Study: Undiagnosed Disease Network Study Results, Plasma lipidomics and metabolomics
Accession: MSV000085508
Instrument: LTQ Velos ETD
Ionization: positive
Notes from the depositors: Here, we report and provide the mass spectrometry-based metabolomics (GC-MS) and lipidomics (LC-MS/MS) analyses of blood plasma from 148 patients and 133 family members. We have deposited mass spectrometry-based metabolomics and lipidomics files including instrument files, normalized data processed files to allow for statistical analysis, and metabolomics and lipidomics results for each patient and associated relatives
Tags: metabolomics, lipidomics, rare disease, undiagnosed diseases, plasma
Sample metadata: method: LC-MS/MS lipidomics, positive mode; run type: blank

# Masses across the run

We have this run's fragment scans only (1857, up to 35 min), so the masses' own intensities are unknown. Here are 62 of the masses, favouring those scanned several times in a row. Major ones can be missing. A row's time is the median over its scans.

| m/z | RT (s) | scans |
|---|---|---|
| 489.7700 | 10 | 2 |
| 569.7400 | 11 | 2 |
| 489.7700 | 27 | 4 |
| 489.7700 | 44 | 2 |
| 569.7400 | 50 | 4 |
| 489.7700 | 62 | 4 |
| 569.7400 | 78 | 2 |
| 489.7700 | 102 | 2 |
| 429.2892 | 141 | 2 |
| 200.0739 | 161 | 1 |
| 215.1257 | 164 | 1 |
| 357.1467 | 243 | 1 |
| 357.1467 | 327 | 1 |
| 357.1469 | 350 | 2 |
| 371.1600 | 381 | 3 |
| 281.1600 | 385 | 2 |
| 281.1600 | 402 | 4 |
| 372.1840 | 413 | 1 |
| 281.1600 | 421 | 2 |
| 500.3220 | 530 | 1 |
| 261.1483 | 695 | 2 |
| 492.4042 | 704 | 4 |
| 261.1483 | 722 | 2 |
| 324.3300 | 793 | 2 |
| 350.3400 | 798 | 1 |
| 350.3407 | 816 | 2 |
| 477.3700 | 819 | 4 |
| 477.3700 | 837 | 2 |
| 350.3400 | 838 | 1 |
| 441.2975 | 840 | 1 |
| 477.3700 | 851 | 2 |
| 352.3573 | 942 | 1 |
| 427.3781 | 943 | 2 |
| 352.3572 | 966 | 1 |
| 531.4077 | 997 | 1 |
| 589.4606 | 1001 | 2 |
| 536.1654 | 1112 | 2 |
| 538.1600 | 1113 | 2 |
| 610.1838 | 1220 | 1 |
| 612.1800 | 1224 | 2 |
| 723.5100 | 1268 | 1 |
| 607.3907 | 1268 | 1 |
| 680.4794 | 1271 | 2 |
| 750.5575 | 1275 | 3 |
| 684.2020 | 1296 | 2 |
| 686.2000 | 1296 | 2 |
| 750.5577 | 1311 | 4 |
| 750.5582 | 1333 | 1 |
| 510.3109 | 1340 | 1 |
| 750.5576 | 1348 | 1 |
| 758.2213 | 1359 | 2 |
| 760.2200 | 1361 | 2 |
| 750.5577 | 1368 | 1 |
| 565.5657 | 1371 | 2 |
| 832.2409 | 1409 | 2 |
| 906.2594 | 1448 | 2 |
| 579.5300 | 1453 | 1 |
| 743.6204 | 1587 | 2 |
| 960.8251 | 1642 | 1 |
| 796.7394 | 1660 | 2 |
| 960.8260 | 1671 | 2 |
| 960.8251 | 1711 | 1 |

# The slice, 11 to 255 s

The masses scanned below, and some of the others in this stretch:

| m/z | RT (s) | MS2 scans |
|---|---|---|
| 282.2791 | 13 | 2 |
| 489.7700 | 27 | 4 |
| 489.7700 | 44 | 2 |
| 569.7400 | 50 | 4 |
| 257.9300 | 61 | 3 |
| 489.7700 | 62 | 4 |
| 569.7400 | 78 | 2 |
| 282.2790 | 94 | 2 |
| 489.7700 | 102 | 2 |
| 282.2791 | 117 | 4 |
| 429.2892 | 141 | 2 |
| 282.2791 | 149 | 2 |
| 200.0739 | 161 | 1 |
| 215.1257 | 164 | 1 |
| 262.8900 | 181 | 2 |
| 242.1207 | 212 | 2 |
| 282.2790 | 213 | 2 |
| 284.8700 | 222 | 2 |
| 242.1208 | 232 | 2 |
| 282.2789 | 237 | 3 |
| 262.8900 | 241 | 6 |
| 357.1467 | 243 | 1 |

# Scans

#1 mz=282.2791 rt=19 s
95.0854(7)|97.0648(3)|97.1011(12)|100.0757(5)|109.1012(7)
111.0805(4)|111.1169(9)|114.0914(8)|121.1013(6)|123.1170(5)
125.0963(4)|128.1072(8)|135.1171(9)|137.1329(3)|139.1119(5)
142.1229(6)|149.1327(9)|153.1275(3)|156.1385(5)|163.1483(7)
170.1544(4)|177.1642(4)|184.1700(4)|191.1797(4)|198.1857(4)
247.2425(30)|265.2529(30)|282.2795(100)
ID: A weak lead: FA 18:1 amide, C18H35NO, [M+H]+. Confidence 0.50.
Peak formulas, by exact mass:
- 95.0854 = C7H11+
- 97.0648 = C6H9O+
- 97.1011 = C7H13+
- 100.0757 = C5H10NO+
- 109.1012 = C8H13+
- 111.0805 = C7H11O+
- 111.1169 = C8H15+
- 114.0914 = C6H12NO+
- 121.1013 = C9H13+
- 123.1170 = C9H15+
- 125.0963 = C8H13O+
- 128.1072 = C7H14NO+
- 135.1171 = C10H15+
- 137.1329 = C10H17+
- 139.1119 = C9H15O+
- 142.1229 = C8H16NO+
- 149.1327 = C11H17+
- 153.1275 = C10H17O+
- 156.1385 = C9H18NO+
- 170.1544 = C10H20NO+
- 184.1700 = C11H22NO+ loss of C7H14
- 198.1857 = C12H24NO+ loss of C6H12
- 247.2425 = C18H31+ loss of H2O + NH3
- 265.2529 = C18H33O+ loss of NH3
- 282.2795 = C18H36NO+ (precursor)

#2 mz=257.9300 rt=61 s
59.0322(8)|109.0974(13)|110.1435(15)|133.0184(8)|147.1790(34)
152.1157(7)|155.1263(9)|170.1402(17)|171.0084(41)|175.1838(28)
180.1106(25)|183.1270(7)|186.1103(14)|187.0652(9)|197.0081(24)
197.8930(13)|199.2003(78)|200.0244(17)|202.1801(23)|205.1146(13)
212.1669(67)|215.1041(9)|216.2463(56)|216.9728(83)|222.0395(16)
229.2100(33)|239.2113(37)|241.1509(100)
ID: No formula scored well. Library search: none.

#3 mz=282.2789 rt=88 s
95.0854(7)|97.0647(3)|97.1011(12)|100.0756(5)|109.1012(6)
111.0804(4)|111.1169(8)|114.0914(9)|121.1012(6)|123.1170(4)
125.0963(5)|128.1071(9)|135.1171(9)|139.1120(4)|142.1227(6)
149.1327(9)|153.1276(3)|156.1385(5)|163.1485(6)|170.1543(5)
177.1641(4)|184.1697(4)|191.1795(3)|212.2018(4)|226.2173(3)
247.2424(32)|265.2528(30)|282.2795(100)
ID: A weak lead: FA 18:1 amide, C18H35NO, [M+H]+. Confidence 0.53.
Peak formulas, by exact mass:
- 95.0854 = C7H11+
- 97.0647 = C6H9O+
- 97.1011 = C7H13+
- 100.0756 = C5H10NO+
- 109.1012 = C8H13+
- 111.0804 = C7H11O+
- 111.1169 = C8H15+
- 114.0914 = C6H12NO+
- 121.1012 = C9H13+
- 123.1170 = C9H15+
- 125.0963 = C8H13O+
- 128.1071 = C7H14NO+
- 135.1171 = C10H15+
- 139.1120 = C9H15O+
- 142.1227 = C8H16NO+
- 149.1327 = C11H17+
- 153.1276 = C10H17O+
- 156.1385 = C9H18NO+
- 170.1543 = C10H20NO+
- 184.1697 = C11H22NO+ loss of C7H14
- 212.2018 = C13H26NO+ loss of C5H10
- 226.2173 = C14H28NO+ loss of C4H8
- 247.2424 = C18H31+ loss of H2O + NH3
- 265.2528 = C18H33O+ loss of NH3
- 282.2795 = C18H36NO+ (precursor)

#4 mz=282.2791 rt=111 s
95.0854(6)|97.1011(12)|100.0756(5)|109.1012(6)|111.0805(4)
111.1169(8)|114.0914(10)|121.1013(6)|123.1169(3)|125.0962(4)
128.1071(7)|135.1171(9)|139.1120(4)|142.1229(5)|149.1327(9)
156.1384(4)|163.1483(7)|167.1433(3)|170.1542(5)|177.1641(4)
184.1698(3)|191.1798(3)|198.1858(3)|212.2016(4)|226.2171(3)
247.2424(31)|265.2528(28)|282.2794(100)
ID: A weak lead: FA 18:1 amide, C18H35NO, [M+H]+. Confidence 0.53.
Peak formulas, by exact mass:
- 95.0854 = C7H11+
- 97.1011 = C7H13+
- 100.0756 = C5H10NO+
- 109.1012 = C8H13+
- 111.0805 = C7H11O+
- 111.1169 = C8H15+
- 114.0914 = C6H12NO+
- 121.1013 = C9H13+
- 123.1169 = C9H15+
- 125.0962 = C8H13O+
- 128.1071 = C7H14NO+
- 135.1171 = C10H15+
- 139.1120 = C9H15O+
- 142.1229 = C8H16NO+
- 149.1327 = C11H17+
- 156.1384 = C9H18NO+
- 167.1433 = C11H19O+
- 170.1542 = C10H20NO+
- 184.1698 = C11H22NO+ loss of C7H14
- 198.1858 = C12H24NO+ loss of C6H12
- 212.2016 = C13H26NO+ loss of C5H10
- 226.2171 = C14H28NO+ loss of C4H8
- 247.2424 = C18H31+ loss of H2O + NH3
- 265.2528 = C18H33O+ loss of NH3
- 282.2794 = C18H36NO+ (precursor)

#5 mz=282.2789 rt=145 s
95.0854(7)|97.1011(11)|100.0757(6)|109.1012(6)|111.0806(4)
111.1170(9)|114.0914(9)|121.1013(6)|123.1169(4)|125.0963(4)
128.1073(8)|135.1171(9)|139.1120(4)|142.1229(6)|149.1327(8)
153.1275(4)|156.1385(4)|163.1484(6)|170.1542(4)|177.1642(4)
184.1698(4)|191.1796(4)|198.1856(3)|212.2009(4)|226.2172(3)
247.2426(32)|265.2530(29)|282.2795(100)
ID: A weak lead: FA 18:1 amide, C18H35NO, [M+H]+. Confidence 0.50.
Peak formulas, by exact mass:
- 95.0854 = C7H11+
- 97.1011 = C7H13+
- 100.0757 = C5H10NO+
- 109.1012 = C8H13+
- 111.0806 = C7H11O+
- 111.1170 = C8H15+
- 114.0914 = C6H12NO+
- 121.1013 = C9H13+
- 123.1169 = C9H15+
- 125.0963 = C8H13O+
- 128.1073 = C7H14NO+
- 135.1171 = C10H15+
- 139.1120 = C9H15O+
- 142.1229 = C8H16NO+
- 149.1327 = C11H17+
- 153.1275 = C10H17O+
- 156.1385 = C9H18NO+
- 170.1542 = C10H20NO+
- 184.1698 = C11H22NO+ loss of C7H14
- 198.1856 = C12H24NO+ loss of C6H12
- 212.2009 = C13H26NO+ loss of C5H10
- 226.2172 = C14H28NO+ loss of C4H8
- 247.2426 = C18H31+ loss of H2O + NH3
- 265.2530 = C18H33O+ loss of NH3
- 282.2795 = C18H36NO+ (precursor)

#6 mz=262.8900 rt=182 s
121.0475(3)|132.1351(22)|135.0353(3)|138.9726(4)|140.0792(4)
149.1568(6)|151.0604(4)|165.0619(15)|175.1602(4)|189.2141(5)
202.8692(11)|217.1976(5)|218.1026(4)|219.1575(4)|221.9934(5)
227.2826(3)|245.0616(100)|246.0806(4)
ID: Likely inorganic or metal-containing ion. A better scan would help confirm this. Confidence 0.78.

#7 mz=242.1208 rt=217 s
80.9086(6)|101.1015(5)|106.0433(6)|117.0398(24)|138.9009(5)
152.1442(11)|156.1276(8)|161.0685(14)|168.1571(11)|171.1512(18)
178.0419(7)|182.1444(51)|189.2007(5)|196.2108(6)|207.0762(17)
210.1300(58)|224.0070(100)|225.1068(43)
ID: Best ion formula, uncertain: C12H20NO2S+. A better scan would help confirm this. Much of the strong signal is not assigned to this ion.

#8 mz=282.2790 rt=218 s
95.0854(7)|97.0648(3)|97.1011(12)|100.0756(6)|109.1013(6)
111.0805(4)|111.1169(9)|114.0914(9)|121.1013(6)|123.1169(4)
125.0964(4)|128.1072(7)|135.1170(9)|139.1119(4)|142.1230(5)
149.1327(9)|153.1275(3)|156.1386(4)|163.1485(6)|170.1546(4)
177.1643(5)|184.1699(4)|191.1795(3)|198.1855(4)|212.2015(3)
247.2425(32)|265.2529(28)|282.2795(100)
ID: A weak lead: FA 18:1 amide, C18H35NO, [M+H]+. Confidence 0.53.
Peak formulas, by exact mass:
- 95.0854 = C7H11+
- 97.0648 = C6H9O+
- 97.1011 = C7H13+
- 100.0756 = C5H10NO+
- 109.1013 = C8H13+
- 111.0805 = C7H11O+
- 111.1169 = C8H15+
- 114.0914 = C6H12NO+
- 121.1013 = C9H13+
- 123.1169 = C9H15+
- 125.0964 = C8H13O+
- 128.1072 = C7H14NO+
- 135.1170 = C10H15+
- 139.1119 = C9H15O+
- 142.1230 = C8H16NO+
- 149.1327 = C11H17+
- 153.1275 = C10H17O+
- 156.1386 = C9H18NO+
- 170.1546 = C10H20NO+
- 184.1699 = C11H22NO+ loss of C7H14
- 198.1855 = C12H24NO+ loss of C6H12
- 212.2015 = C13H26NO+ loss of C5H10
- 247.2425 = C18H31+ loss of H2O + NH3
- 265.2529 = C18H33O+ loss of NH3
- 282.2795 = C18H36NO+ (precursor)

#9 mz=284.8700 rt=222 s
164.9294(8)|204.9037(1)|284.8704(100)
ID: Likely inorganic or metal-containing ion. Confidence 0.80.

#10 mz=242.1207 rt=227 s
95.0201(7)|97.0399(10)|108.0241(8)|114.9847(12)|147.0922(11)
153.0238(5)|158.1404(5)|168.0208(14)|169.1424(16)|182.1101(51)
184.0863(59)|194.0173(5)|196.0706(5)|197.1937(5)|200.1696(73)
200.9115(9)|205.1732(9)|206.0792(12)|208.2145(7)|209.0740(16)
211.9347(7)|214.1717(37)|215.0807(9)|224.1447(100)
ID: Small ions: 158.1404 C6H16N5+. No formula scored well. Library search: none.

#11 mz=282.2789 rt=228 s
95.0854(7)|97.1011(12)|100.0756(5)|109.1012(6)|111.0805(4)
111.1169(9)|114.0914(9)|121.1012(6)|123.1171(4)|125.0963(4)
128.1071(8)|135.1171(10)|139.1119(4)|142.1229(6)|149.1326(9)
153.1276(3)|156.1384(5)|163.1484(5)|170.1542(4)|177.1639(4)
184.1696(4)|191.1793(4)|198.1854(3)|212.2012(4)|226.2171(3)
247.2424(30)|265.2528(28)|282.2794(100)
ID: A weak lead: FA 18:1 amide, C18H35NO, [M+H]+. Confidence 0.53.
Peak formulas, by exact mass:
- 95.0854 = C7H11+
- 97.1011 = C7H13+
- 100.0756 = C5H10NO+
- 109.1012 = C8H13+
- 111.0805 = C7H11O+
- 111.1169 = C8H15+
- 114.0914 = C6H12NO+
- 121.1012 = C9H13+
- 123.1171 = C9H15+
- 125.0963 = C8H13O+
- 128.1071 = C7H14NO+
- 135.1171 = C10H15+
- 139.1119 = C9H15O+
- 142.1229 = C8H16NO+
- 149.1326 = C11H17+
- 153.1276 = C10H17O+
- 156.1384 = C9H18NO+
- 170.1542 = C10H20NO+
- 184.1696 = C11H22NO+ loss of C7H14
- 198.1854 = C12H24NO+ loss of C6H12
- 212.2012 = C13H26NO+ loss of C5H10
- 226.2171 = C14H28NO+ loss of C4H8
- 247.2424 = C18H31+ loss of H2O + NH3
- 265.2528 = C18H33O+ loss of NH3
- 282.2794 = C18H36NO+ (precursor)

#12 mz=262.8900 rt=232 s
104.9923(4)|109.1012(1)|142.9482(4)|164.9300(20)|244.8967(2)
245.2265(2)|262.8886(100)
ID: Likely inorganic or metal-containing ion. Confidence 0.80.

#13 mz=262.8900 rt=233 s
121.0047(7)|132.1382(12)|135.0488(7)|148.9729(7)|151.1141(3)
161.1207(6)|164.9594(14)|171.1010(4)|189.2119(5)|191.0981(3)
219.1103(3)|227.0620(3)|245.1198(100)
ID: Likely inorganic or metal-containing ion. A better scan would help confirm this. Confidence 0.78.

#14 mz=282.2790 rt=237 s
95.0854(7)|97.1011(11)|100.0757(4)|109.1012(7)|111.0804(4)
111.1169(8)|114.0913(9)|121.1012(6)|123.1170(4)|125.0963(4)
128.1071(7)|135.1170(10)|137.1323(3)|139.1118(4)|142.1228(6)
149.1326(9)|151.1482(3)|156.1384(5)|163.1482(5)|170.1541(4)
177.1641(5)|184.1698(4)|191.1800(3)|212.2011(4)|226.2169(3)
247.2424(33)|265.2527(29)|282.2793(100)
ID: A weak lead: FA 18:1 amide, C18H35NO, [M+H]+. Confidence 0.50.
Peak formulas, by exact mass:
- 95.0854 = C7H11+
- 97.1011 = C7H13+
- 100.0757 = C5H10NO+
- 109.1012 = C8H13+
- 111.0804 = C7H11O+
- 111.1169 = C8H15+
- 114.0913 = C6H12NO+
- 121.1012 = C9H13+
- 123.1170 = C9H15+
- 125.0963 = C8H13O+
- 128.1071 = C7H14NO+
- 135.1170 = C10H15+
- 137.1323 = C10H17+
- 139.1118 = C9H15O+
- 142.1228 = C8H16NO+
- 149.1326 = C11H17+
- 151.1482 = C11H19+
- 156.1384 = C9H18NO+
- 170.1541 = C10H20NO+
- 184.1698 = C11H22NO+ loss of C7H14
- 212.2011 = C13H26NO+ loss of C5H10
- 226.2169 = C14H28NO+ loss of C4H8
- 247.2424 = C18H31+ loss of H2O + NH3
- 265.2527 = C18H33O+ loss of NH3
- 282.2793 = C18H36NO+ (precursor)

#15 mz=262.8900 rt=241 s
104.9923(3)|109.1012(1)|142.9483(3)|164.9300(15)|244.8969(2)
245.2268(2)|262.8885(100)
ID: Likely inorganic or metal-containing ion. Confidence 0.80.

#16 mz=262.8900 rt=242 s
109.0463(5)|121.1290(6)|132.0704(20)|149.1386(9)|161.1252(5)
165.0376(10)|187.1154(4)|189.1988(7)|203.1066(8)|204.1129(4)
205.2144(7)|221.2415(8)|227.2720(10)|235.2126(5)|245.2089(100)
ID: Likely inorganic or metal-containing ion. A better scan would help confirm this. Confidence 0.78.

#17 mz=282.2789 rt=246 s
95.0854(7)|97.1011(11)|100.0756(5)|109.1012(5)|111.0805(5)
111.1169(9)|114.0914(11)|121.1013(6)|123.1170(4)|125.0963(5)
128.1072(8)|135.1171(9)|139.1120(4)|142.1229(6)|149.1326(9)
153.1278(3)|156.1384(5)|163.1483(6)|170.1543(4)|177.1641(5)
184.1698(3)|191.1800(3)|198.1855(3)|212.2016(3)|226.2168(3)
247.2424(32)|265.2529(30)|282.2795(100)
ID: A weak lead: FA 18:1 amide, C18H35NO, [M+H]+. Confidence 0.53.
Peak formulas, by exact mass:
- 95.0854 = C7H11+
- 97.1011 = C7H13+
- 100.0756 = C5H10NO+
- 109.1012 = C8H13+
- 111.0805 = C7H11O+
- 111.1169 = C8H15+
- 114.0914 = C6H12NO+
- 121.1013 = C9H13+
- 123.1170 = C9H15+
- 125.0963 = C8H13O+
- 128.1072 = C7H14NO+
- 135.1171 = C10H15+
- 139.1120 = C9H15O+
- 142.1229 = C8H16NO+
- 149.1326 = C11H17+
- 153.1278 = C10H17O+
- 156.1384 = C9H18NO+
- 170.1543 = C10H20NO+
- 184.1698 = C11H22NO+ loss of C7H14
- 198.1855 = C12H24NO+ loss of C6H12
- 212.2016 = C13H26NO+ loss of C5H10
- 226.2168 = C14H28NO+ loss of C4H8
- 247.2424 = C18H31+ loss of H2O + NH3
- 265.2529 = C18H33O+ loss of NH3
- 282.2795 = C18H36NO+ (precursor)

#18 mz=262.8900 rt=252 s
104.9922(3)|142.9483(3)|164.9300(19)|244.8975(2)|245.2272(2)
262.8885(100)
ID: Likely inorganic or metal-containing ion. Confidence 0.80.

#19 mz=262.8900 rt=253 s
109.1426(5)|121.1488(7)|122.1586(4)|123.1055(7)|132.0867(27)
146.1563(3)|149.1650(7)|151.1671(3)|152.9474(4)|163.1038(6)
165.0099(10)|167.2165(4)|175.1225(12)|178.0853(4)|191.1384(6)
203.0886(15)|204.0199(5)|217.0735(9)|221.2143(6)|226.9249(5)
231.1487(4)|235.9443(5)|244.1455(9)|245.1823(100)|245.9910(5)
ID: Likely inorganic or metal-containing ion. A better scan would help confirm this. Confidence 0.78.

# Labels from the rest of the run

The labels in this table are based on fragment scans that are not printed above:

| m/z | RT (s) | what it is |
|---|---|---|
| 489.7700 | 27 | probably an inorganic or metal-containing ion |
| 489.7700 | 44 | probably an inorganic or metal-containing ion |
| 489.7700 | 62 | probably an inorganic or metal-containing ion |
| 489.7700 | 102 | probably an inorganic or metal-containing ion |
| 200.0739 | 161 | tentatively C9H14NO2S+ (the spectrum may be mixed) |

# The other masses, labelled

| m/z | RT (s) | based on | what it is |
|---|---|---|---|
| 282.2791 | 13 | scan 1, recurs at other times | tentatively FA 18:1 amide, C18H35NO [M+H]+, usually a lab contaminant (perhaps background, or a peak's tail) |
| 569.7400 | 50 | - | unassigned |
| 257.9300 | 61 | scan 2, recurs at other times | unassigned (perhaps background, or a peak's tail) |
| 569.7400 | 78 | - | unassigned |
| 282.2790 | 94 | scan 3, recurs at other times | tentatively FA 18:1 amide, C18H35NO [M+H]+, usually a lab contaminant (perhaps background, or a peak's tail) |
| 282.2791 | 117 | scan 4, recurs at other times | tentatively FA 18:1 amide, C18H35NO [M+H]+, usually a lab contaminant (perhaps background, or a peak's tail) |
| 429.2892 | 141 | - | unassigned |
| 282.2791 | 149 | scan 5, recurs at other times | tentatively FA 18:1 amide, C18H35NO [M+H]+, usually a lab contaminant (perhaps background, or a peak's tail) |
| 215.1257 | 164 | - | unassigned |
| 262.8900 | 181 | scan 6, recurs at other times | probably an inorganic or metal-containing ion (perhaps background, or a peak's tail) |
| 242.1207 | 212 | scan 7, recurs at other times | tentatively C12H20NO2S+ (the spectrum may be mixed) (perhaps background, or a peak's tail) |
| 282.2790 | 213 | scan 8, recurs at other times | tentatively FA 18:1 amide, C18H35NO [M+H]+, usually a lab contaminant (perhaps background, or a peak's tail) |
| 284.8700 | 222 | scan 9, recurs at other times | probably an inorganic or metal-containing ion (perhaps background, or a peak's tail) |
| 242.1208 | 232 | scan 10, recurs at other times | unassigned (perhaps background, or a peak's tail) |
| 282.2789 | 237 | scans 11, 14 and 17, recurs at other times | tentatively FA 18:1 amide, C18H35NO [M+H]+, usually a lab contaminant (perhaps background, or a peak's tail) |
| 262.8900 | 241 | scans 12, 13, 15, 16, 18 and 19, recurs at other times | probably an inorganic or metal-containing ion (perhaps background, or a peak's tail) |
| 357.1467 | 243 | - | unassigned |